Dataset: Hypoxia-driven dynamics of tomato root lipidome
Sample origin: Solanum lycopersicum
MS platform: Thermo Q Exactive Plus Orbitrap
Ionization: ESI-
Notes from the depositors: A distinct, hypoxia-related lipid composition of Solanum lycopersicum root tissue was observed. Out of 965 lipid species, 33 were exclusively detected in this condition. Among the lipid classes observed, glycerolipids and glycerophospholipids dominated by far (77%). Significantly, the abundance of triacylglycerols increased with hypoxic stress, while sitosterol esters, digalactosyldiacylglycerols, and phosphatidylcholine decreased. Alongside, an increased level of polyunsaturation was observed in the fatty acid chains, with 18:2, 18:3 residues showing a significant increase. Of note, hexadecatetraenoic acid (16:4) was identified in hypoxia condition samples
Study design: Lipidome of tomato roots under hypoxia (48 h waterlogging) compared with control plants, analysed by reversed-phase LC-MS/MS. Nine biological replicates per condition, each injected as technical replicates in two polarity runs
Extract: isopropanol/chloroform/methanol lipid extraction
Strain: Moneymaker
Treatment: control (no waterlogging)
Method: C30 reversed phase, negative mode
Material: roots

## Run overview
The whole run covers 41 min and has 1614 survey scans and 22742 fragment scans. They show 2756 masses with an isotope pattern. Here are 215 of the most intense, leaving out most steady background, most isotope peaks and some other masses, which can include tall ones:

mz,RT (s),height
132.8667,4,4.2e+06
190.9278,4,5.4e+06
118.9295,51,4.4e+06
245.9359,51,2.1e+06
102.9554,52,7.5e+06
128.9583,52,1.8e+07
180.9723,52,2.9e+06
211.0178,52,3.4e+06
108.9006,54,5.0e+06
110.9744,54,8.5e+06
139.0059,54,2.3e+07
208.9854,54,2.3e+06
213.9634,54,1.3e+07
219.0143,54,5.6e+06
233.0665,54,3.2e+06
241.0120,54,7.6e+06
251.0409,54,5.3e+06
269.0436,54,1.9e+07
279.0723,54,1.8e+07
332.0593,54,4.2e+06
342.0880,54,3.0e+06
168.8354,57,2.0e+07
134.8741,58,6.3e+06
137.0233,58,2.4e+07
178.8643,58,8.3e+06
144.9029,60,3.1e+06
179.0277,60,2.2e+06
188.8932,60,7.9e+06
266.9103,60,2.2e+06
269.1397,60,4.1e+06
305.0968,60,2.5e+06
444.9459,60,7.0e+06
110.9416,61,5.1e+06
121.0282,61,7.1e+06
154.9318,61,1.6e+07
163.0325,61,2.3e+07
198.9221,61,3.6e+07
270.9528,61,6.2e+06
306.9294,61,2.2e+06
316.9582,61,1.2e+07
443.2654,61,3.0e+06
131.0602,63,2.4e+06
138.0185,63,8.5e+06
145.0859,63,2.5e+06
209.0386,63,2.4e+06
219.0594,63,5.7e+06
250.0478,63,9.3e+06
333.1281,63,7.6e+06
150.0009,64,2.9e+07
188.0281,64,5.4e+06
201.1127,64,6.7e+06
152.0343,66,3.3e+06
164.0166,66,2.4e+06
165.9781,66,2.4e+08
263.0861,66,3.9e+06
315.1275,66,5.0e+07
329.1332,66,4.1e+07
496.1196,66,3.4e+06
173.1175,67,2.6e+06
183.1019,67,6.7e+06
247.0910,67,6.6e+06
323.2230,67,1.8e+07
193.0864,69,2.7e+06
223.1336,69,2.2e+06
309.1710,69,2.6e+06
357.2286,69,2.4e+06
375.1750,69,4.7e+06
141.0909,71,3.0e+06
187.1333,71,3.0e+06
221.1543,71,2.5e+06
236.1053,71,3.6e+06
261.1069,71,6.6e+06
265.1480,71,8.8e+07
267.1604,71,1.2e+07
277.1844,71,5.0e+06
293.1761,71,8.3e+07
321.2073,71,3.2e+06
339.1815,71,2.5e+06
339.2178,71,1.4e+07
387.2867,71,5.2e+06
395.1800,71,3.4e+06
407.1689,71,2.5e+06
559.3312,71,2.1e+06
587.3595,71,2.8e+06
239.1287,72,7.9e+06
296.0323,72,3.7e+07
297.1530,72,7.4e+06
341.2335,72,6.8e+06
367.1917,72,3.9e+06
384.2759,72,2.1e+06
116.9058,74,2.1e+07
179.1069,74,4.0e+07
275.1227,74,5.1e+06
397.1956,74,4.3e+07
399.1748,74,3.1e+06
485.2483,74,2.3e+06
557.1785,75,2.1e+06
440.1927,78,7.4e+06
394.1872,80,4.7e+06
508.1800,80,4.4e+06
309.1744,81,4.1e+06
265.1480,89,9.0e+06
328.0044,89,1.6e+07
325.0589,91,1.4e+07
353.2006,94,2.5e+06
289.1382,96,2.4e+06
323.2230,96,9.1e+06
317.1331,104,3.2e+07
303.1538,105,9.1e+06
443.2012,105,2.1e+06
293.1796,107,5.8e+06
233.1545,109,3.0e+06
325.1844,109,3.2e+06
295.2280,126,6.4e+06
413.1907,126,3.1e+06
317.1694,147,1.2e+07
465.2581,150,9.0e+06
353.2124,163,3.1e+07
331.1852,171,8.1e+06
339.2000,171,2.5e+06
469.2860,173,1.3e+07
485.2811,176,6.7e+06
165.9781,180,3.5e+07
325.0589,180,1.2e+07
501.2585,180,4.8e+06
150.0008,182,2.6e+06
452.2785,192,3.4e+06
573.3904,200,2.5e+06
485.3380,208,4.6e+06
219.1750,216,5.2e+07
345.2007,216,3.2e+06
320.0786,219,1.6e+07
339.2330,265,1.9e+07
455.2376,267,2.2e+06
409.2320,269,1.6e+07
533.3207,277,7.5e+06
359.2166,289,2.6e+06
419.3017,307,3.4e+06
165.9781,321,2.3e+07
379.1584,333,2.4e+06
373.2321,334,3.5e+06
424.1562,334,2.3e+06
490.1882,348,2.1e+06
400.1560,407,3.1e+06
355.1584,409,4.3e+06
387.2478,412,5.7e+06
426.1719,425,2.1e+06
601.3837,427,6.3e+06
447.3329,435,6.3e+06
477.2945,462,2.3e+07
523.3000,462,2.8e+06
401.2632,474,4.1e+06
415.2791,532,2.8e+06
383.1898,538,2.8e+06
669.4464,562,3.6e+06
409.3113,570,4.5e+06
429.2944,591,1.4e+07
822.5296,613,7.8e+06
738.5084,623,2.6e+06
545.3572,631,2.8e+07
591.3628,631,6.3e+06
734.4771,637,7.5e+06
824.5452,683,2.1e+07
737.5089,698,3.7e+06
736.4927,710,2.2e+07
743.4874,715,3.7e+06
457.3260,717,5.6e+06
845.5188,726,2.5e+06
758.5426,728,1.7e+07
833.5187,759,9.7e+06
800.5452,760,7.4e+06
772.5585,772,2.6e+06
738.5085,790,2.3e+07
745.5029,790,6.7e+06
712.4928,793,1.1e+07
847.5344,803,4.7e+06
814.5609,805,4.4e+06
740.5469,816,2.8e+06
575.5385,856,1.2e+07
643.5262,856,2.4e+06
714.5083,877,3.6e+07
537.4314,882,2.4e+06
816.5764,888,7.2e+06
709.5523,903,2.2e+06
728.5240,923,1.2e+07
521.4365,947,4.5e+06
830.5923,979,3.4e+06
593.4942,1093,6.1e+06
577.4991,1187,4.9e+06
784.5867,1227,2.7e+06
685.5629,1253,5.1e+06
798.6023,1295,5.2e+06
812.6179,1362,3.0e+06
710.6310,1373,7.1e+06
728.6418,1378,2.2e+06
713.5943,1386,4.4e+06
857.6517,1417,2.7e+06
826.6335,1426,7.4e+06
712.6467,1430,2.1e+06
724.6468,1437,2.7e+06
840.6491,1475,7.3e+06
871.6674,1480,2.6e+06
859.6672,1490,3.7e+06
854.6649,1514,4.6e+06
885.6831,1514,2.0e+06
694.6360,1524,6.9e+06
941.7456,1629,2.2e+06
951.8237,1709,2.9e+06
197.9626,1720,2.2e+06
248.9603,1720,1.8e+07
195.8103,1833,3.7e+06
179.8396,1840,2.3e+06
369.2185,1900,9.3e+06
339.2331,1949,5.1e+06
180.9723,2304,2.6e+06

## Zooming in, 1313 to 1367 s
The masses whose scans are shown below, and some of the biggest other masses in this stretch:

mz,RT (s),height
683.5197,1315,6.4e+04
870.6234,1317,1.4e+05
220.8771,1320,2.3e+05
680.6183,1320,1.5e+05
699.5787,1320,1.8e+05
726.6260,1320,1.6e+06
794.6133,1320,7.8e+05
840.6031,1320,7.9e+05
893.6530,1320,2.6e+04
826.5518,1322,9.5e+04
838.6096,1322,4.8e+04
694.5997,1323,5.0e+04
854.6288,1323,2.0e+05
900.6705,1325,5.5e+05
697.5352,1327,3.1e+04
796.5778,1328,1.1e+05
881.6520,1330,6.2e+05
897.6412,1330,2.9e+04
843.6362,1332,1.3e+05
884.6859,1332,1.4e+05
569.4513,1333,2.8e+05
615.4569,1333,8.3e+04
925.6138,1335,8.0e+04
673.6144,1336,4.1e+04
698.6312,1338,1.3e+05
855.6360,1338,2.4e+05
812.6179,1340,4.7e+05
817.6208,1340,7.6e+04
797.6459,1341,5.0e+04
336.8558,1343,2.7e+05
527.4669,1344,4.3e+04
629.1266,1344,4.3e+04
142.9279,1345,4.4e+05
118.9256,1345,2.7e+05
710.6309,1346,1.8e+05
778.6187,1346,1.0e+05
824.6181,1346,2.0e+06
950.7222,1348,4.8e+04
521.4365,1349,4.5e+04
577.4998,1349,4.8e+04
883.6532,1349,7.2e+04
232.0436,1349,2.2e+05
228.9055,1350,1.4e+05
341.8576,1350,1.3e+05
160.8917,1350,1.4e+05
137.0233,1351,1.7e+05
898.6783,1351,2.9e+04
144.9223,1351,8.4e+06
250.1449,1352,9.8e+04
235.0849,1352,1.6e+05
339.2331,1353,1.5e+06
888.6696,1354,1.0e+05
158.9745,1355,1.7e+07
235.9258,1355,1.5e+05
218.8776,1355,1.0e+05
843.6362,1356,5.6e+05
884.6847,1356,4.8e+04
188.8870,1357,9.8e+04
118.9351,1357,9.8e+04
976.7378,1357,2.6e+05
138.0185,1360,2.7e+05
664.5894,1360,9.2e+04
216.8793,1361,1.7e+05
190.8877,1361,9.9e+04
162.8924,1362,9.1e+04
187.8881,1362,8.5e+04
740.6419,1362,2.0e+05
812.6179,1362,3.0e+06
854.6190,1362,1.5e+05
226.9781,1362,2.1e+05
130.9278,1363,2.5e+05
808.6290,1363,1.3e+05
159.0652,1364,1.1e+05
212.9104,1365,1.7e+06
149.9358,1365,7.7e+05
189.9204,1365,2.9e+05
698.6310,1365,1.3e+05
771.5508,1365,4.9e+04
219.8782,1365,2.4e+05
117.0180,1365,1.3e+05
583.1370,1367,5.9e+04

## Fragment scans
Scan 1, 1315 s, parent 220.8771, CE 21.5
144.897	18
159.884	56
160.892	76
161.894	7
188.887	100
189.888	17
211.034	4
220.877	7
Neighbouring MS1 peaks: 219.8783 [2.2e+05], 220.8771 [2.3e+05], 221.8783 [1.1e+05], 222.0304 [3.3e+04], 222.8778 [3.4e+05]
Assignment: Reads as inorganic or metal-containing ion. (p = 0.80)

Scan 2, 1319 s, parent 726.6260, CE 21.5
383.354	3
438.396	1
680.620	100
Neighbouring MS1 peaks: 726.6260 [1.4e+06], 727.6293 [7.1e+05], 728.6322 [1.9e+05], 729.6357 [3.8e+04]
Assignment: The ion is C43H84NO7-. (p = 1.00).
Peaks: m/z 680.620 C42H82NO5- loss of CH2O2

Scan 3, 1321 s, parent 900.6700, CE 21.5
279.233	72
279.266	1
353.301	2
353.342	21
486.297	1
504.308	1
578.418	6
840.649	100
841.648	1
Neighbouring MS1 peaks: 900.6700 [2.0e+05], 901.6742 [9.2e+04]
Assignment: PC 18:2_23:0, C49H94NO8P, [M+HCOO]-; phosphatidylcholine by its class-specific fragments. Chain lengths come from the fragments; sn-positions and double-bond positions are open.
Peaks: m/z 840.649 C48H91NO8P- loss of C2H4O2; m/z 578.418 C30H61NO7P-; m/z 353.342 C23H45O2-; m/z 279.233 C18H31O2-

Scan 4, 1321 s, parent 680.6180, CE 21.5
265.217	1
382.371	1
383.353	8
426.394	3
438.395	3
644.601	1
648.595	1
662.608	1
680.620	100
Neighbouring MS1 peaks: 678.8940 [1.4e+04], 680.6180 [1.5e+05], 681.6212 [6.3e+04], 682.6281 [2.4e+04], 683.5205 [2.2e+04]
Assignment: Elutes with scan 2, and together they fit one molecule, C42H83NO5, as [M+HCOO]- there and [M-H]- here. So this ion is probably C42H82NO5-.
Peaks: m/z 680.620 precursor; m/z 662.608 C42H80NO4- loss of H2O; m/z 648.595 C41H78NO4- loss of CH4O; m/z 438.395 C27H52NO3-; m/z 426.394 C26H52NO3-; m/z 383.353 C24H47O3-; m/z 265.217 C17H29O2-

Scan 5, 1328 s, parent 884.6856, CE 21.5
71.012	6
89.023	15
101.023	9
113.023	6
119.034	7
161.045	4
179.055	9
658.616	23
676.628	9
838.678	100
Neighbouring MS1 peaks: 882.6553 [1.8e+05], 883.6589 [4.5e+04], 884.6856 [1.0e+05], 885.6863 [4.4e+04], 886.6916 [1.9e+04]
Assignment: The ion is C50H94NO11-. (p = 0.97).
Peaks: m/z 838.678 C49H92NO9- loss of CH2O2; m/z 658.616 C43H80NO3-; m/z 179.055 C6H11O6-

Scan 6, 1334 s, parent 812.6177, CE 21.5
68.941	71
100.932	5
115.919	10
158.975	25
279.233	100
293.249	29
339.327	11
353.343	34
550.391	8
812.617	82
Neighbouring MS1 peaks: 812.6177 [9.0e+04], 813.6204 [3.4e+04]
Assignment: Ion C46H87NO8P-, likely [M-H]- of C46H88NO8P; structure open. (p = 0.93). Class: Glycerophospholipids. This scan alone may not settle the call.
Peaks: m/z 812.617 precursor; m/z 353.343 C23H45O2-; m/z 339.327 C22H43O2-; m/z 293.249 C19H33O2-; m/z 279.233 C18H31O2-

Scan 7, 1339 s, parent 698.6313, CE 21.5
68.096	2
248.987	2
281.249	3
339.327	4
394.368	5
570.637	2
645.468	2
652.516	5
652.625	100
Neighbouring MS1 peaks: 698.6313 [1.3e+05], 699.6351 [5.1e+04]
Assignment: The ion is C42H84NO6-. (p = 0.99).
Peaks: m/z 652.625 C41H82NO4- loss of CH2O2; m/z 394.368 C25H48NO2-

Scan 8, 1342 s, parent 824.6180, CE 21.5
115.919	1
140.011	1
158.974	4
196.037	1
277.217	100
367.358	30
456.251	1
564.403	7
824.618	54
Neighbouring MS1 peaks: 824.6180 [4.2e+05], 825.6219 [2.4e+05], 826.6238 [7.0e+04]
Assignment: The fragments point to phosphatidylethanolamine: PE 18:3_24:0, C47H88NO8P, [M-H]-.
Peaks: m/z 824.618 precursor; m/z 564.403 C29H59NO7P-; m/z 367.358 C24H47O2-; m/z 277.217 C18H29O2-

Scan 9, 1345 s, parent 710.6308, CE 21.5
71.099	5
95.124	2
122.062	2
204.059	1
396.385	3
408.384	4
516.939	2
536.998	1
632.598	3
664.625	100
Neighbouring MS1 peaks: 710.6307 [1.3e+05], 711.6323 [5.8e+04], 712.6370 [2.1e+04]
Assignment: The ion is C43H84NO6-. (p = 1.00).
Peaks: m/z 664.625 C42H82NO4- loss of CH2O2

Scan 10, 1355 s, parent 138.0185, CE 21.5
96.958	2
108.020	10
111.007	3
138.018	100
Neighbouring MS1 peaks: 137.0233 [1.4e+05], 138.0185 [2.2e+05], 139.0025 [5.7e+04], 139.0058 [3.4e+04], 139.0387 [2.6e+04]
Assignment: Reads as inorganic or metal-containing ion. This scan alone may not settle the call. (p = 0.78)

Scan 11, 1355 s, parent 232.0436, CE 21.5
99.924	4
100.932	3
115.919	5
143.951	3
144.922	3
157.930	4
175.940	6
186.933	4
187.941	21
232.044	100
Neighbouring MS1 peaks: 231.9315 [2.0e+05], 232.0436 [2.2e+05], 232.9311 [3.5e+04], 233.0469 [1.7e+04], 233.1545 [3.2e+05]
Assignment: Reads as inorganic or metal-containing ion. (p = 0.80)

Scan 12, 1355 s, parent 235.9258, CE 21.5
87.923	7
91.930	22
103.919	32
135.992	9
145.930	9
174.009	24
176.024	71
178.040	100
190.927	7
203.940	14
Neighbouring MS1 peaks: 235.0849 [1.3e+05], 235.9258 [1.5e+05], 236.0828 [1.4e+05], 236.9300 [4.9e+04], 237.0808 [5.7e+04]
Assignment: Reads as inorganic or metal-containing ion. (p = 0.80) The spectrum may be mixed.

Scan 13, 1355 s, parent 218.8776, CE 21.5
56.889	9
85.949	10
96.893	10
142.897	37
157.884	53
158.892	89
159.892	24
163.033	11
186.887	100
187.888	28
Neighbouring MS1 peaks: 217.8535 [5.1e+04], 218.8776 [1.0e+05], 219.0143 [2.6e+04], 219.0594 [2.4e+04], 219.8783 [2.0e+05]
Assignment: Reads as inorganic or metal-containing ion. (p = 0.80)

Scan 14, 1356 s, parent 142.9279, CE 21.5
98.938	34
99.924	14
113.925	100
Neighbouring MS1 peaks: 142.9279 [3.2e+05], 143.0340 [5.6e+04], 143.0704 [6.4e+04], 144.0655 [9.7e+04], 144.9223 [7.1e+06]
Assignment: Reads as inorganic or metal-containing ion. (p = 0.80)

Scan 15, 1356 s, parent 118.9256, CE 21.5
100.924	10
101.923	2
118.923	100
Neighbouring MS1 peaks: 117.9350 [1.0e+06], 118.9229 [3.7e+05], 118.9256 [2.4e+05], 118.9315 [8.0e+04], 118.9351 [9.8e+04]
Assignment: Reads as inorganic or metal-containing ion. This scan alone may not settle the call. (p = 0.78) The spectrum may be mixed.

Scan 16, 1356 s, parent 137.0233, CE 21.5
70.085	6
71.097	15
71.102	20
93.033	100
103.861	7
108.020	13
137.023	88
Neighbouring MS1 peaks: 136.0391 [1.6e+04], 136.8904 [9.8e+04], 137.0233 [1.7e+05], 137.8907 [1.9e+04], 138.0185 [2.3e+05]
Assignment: Mass differences fit CO2 to 93.033.

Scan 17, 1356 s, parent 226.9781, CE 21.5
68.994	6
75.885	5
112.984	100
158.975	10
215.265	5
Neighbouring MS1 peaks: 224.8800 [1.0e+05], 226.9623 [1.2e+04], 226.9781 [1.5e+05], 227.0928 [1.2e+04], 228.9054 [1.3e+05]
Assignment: Reads as inorganic or metal-containing ion. This scan alone may not settle the call. (p = 0.77)

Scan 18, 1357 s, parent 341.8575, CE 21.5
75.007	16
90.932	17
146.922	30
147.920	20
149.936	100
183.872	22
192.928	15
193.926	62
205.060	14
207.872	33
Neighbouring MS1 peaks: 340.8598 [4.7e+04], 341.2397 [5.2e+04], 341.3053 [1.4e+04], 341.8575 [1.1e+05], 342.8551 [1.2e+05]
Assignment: Reads as inorganic or metal-containing ion. (p = 0.80)

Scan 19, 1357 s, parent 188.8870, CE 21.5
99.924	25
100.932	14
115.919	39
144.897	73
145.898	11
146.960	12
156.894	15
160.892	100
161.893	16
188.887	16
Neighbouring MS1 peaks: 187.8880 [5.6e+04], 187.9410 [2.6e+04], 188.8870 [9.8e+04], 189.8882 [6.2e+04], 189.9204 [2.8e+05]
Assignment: Reads as inorganic or metal-containing ion. (p = 0.80)

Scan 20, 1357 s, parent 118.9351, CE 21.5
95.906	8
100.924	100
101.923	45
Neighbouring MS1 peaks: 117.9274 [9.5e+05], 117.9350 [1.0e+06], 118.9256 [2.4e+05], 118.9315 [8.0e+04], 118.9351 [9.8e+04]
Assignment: Reads as inorganic or metal-containing ion. This scan alone may not settle the call. (p = 0.78) The spectrum may be mixed.

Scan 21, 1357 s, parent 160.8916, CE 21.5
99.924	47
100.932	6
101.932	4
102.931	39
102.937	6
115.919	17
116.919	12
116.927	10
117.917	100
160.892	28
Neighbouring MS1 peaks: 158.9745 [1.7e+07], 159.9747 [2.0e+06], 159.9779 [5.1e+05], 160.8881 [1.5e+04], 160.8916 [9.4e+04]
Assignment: Reads as inorganic or metal-containing ion. (p = 0.80) The spectrum may be mixed.

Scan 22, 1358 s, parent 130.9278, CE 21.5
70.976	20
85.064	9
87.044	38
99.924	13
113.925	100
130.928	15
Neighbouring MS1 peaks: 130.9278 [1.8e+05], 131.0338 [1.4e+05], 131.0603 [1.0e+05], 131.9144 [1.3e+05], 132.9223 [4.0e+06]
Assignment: Reads as inorganic or metal-containing ion. (p = 0.80) The spectrum may be mixed.

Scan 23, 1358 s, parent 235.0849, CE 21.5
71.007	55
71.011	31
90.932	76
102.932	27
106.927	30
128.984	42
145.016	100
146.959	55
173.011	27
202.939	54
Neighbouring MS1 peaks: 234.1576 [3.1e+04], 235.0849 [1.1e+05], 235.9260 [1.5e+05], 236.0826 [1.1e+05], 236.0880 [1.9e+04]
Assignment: Reads as inorganic or metal-containing ion. This scan alone may not settle the call. (p = 0.78)

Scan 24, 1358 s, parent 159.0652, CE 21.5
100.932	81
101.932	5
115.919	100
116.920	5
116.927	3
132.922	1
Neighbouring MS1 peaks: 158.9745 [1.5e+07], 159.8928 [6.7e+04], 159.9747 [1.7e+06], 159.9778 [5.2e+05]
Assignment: Reads as inorganic or metal-containing ion. (p = 0.80) The spectrum may be mixed.

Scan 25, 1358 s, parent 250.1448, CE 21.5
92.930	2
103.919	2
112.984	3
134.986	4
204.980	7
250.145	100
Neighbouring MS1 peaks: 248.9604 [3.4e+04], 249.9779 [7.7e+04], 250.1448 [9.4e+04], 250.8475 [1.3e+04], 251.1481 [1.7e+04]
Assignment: Reads as inorganic or metal-containing ion. This scan alone may not settle the call. (p = 0.78)

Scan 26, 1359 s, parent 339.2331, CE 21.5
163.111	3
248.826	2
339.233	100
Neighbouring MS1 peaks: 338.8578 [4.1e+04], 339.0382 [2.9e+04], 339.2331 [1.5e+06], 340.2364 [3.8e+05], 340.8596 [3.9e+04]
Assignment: Likely 2,2`-Methylenebis(6-tert-butyl-p-cresol), Cc1cc(Cc2cc(C)cc(C(C)(C)C)c2O)c(O)c(C(C)(C)C)c1 (C23H32O2, [M-H]-).

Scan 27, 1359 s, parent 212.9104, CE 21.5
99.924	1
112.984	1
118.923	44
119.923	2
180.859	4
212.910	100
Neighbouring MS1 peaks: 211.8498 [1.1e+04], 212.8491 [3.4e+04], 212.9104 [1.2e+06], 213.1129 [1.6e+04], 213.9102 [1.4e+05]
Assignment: Reads as inorganic or metal-containing ion. (p = 0.80)

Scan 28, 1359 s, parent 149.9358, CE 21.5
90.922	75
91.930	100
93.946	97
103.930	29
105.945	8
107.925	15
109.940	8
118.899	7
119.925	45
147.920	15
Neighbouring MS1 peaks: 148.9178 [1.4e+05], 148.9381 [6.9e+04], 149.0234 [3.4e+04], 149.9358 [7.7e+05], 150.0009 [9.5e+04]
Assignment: Reads as inorganic or metal-containing ion. (p = 0.80)

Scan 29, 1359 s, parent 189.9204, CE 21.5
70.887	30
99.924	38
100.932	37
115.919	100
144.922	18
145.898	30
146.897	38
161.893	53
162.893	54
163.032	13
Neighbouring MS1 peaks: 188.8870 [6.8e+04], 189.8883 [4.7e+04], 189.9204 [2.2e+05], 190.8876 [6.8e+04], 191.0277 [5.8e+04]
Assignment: Reads as inorganic or metal-containing ion. (p = 0.80)

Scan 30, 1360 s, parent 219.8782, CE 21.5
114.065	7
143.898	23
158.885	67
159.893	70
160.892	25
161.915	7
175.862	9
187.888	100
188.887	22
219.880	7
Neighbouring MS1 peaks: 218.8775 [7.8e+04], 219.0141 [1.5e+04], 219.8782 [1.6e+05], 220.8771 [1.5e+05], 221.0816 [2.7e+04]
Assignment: Reads as inorganic or metal-containing ion. (p = 0.80)

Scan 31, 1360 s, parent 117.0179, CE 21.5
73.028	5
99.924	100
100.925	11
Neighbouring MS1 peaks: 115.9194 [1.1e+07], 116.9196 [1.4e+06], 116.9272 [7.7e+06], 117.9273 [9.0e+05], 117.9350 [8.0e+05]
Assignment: Reads as inorganic or metal-containing ion. This scan alone may not settle the call. (p = 0.78) The spectrum may be mixed.

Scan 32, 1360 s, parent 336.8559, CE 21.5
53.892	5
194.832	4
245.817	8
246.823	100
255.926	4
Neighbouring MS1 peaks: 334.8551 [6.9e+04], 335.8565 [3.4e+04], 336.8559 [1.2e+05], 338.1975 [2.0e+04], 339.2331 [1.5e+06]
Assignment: Reads as inorganic or metal-containing ion. (p = 0.65)

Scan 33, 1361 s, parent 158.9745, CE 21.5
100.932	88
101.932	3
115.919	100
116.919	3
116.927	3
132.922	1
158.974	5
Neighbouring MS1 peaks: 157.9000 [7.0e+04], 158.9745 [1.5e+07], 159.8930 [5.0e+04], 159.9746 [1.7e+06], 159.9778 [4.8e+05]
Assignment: Reads as inorganic or metal-containing ion. (p = 0.80)

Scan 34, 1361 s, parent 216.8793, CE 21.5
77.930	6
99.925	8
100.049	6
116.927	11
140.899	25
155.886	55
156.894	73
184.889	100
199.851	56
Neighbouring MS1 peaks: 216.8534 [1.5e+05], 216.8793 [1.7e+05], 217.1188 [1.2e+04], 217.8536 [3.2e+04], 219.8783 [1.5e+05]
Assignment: Reads as inorganic or metal-containing ion. (p = 0.80)

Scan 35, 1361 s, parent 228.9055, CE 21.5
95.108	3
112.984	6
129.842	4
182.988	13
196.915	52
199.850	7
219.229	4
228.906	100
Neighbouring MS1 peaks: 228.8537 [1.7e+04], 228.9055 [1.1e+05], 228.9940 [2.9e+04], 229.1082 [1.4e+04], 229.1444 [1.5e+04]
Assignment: Reads as inorganic or metal-containing ion. (p = 0.80)

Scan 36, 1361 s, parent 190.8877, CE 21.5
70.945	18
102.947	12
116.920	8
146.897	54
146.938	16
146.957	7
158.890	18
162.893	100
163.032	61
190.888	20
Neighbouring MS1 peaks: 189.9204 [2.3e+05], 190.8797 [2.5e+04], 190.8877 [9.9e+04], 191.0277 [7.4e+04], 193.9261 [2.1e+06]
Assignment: Reads as inorganic or metal-containing ion. (p = 0.80) The spectrum may be mixed.

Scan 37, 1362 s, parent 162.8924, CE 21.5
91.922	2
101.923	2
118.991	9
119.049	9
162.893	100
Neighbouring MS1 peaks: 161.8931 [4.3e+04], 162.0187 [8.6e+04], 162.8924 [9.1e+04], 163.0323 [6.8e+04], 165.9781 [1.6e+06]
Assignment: Reads as inorganic or metal-containing ion. This scan alone may not settle the call. (p = 0.78) The spectrum may be mixed.

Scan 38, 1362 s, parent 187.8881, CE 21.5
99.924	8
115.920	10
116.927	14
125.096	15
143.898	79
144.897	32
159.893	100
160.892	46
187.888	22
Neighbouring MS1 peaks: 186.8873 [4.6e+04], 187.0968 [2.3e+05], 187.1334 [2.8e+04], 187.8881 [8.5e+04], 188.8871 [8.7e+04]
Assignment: Reads as inorganic or metal-containing ion. (p = 0.80)

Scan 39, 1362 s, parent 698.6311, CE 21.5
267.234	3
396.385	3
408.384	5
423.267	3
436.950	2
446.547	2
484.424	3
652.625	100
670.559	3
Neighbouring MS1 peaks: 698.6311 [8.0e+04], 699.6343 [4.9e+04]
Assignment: The ion is C42H84NO6-. (p = 1.00).
Peaks: m/z 652.625 C41H82NO4- loss of CH2O2; m/z 408.384 C26H50NO2-

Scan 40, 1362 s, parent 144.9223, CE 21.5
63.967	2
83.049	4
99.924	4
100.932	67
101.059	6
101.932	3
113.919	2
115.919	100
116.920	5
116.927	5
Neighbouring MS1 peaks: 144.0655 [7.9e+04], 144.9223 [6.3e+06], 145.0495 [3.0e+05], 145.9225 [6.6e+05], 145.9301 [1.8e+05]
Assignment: Reads as inorganic or metal-containing ion. (p = 0.80)

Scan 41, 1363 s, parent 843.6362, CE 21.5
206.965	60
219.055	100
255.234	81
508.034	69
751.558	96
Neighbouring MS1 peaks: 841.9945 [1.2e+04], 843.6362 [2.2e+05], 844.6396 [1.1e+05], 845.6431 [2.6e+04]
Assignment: Best ion formula, uncertain: C51H87O9-. Much of the strong signal is not assigned to this ion.

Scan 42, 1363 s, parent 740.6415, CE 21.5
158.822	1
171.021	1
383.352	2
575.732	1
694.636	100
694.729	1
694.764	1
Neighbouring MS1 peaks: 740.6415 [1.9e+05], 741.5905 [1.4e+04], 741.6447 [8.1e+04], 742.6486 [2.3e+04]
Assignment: The ion is C44H86NO7-. (p = 1.00).
Peaks: m/z 694.636 C43H84NO5- loss of CH2O2

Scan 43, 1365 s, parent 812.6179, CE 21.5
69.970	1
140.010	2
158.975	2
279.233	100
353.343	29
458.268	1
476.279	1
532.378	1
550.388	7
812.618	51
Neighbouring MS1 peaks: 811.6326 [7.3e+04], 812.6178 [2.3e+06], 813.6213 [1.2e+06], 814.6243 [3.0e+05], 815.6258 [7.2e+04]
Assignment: The fragments point to phosphatidylethanolamine: PE 18:2_23:0, C46H88NO8P, [M-H]-.
Peaks: m/z 812.618 precursor; m/z 550.388 C28H57NO7P-; m/z 353.343 C23H45O2-; m/z 279.233 C18H31O2-

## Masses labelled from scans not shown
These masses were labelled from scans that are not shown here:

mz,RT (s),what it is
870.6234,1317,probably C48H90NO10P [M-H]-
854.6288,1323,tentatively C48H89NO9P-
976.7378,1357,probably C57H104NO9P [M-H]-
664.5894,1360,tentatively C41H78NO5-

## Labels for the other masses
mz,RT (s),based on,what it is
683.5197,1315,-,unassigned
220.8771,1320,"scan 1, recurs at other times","probably an inorganic or metal-containing ion (perhaps background, or a peak's tail)"
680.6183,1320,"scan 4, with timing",probably [M-H]- of the molecule that gives 726.6260 (C42H83NO5)
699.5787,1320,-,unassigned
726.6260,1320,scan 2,"C43H84NO7-, which with 680.6183 and 794.6133 fits [M+HCOO]- of C42H83NO5"
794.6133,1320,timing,probably [M+HCOO+HCOONa]- of the molecule that gives 726.6260 (C42H83NO5)
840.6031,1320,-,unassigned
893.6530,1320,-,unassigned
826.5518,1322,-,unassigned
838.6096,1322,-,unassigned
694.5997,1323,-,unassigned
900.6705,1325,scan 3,"PC 18:2_23:0, C49H94NO8P [M+HCOO]-"
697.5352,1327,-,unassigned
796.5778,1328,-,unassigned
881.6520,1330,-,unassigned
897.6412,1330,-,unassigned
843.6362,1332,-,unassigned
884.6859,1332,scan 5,C50H94NO11-
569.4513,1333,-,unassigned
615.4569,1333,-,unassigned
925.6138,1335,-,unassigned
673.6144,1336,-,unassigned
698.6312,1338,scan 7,C42H84NO6-
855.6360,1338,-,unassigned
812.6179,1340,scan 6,probably C46H88NO8P [M-H]-
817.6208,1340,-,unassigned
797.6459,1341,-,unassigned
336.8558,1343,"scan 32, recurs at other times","probably an inorganic or metal-containing ion (perhaps background, or a peak's tail)"
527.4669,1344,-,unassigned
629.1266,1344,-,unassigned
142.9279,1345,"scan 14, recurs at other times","probably an inorganic or metal-containing ion (perhaps background, or a peak's tail)"
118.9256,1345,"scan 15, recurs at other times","probably an inorganic or metal-containing ion (perhaps background, or a peak's tail)"
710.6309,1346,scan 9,C43H84NO6-
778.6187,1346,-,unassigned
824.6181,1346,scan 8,"PE 18:3_24:0, C47H88NO8P [M-H]-"
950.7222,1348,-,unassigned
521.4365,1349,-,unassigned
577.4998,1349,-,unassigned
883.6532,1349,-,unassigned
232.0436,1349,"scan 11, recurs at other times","probably an inorganic or metal-containing ion (perhaps background, or a peak's tail)"
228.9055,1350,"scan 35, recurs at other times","probably an inorganic or metal-containing ion (perhaps background, or a peak's tail)"
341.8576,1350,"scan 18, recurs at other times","probably an inorganic or metal-containing ion (perhaps background, or a peak's tail)"
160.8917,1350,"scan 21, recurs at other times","probably an inorganic or metal-containing ion (perhaps background, or a peak's tail)"
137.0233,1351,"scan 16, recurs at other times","unassigned (perhaps background, or a peak's tail)"
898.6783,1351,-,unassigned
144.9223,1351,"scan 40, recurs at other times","probably an inorganic or metal-containing ion (perhaps background, or a peak's tail)"
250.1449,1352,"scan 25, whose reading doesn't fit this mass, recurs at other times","unassigned (perhaps background, or a peak's tail)"
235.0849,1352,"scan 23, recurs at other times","probably an inorganic or metal-containing ion (perhaps background, or a peak's tail)"
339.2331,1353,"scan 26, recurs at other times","likely 2,2`-Methylenebis(6-tert-butyl-p-cresol), C23H32O2 [M-H]-, usually a lab contaminant (perhaps background, or a peak's tail)"
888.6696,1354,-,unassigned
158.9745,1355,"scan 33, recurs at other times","probably an inorganic or metal-containing ion (perhaps background, or a peak's tail)"
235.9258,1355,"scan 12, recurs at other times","probably an inorganic or metal-containing ion (perhaps background, or a peak's tail)"
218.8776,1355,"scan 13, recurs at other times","probably an inorganic or metal-containing ion (perhaps background, or a peak's tail)"
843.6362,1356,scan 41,tentatively C51H87O9- (the spectrum may be mixed)
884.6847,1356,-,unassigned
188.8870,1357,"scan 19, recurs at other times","probably an inorganic or metal-containing ion (perhaps background, or a peak's tail)"
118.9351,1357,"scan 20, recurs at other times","probably an inorganic or metal-containing ion (perhaps background, or a peak's tail)"
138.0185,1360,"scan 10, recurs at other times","probably an inorganic or metal-containing ion (perhaps background, or a peak's tail)"
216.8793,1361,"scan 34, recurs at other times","probably an inorganic or metal-containing ion (perhaps background, or a peak's tail)"
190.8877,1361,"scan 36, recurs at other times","probably an inorganic or metal-containing ion (perhaps background, or a peak's tail)"
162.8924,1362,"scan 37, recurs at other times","probably an inorganic or metal-containing ion (perhaps background, or a peak's tail)"
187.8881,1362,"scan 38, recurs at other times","probably an inorganic or metal-containing ion (perhaps background, or a peak's tail)"
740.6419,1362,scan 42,C44H86NO7-
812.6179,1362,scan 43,"PE 18:2_23:0, C46H88NO8P [M-H]-"
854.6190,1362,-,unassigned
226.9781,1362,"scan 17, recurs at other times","probably an inorganic or metal-containing ion (perhaps background, or a peak's tail)"
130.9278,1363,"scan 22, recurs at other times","probably an inorganic or metal-containing ion (perhaps background, or a peak's tail)"
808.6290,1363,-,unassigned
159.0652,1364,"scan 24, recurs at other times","probably an inorganic or metal-containing ion (perhaps background, or a peak's tail)"
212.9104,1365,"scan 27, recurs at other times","probably an inorganic or metal-containing ion (perhaps background, or a peak's tail)"
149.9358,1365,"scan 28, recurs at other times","probably an inorganic or metal-containing ion (perhaps background, or a peak's tail)"
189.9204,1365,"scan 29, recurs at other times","probably an inorganic or metal-containing ion (perhaps background, or a peak's tail)"
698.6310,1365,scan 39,C42H84NO6-
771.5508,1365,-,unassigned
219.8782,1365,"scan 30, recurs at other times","probably an inorganic or metal-containing ion (perhaps background, or a peak's tail)"
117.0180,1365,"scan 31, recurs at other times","probably an inorganic or metal-containing ion (perhaps background, or a peak's tail)"
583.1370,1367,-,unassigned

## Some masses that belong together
- At 1320 s, 3 masses probably come from one molecule, C42H83NO5: 726.6260 [M+HCOO]-, 680.6183 [M-H]- and 794.6133 [M+HCOO+HCOONa]-.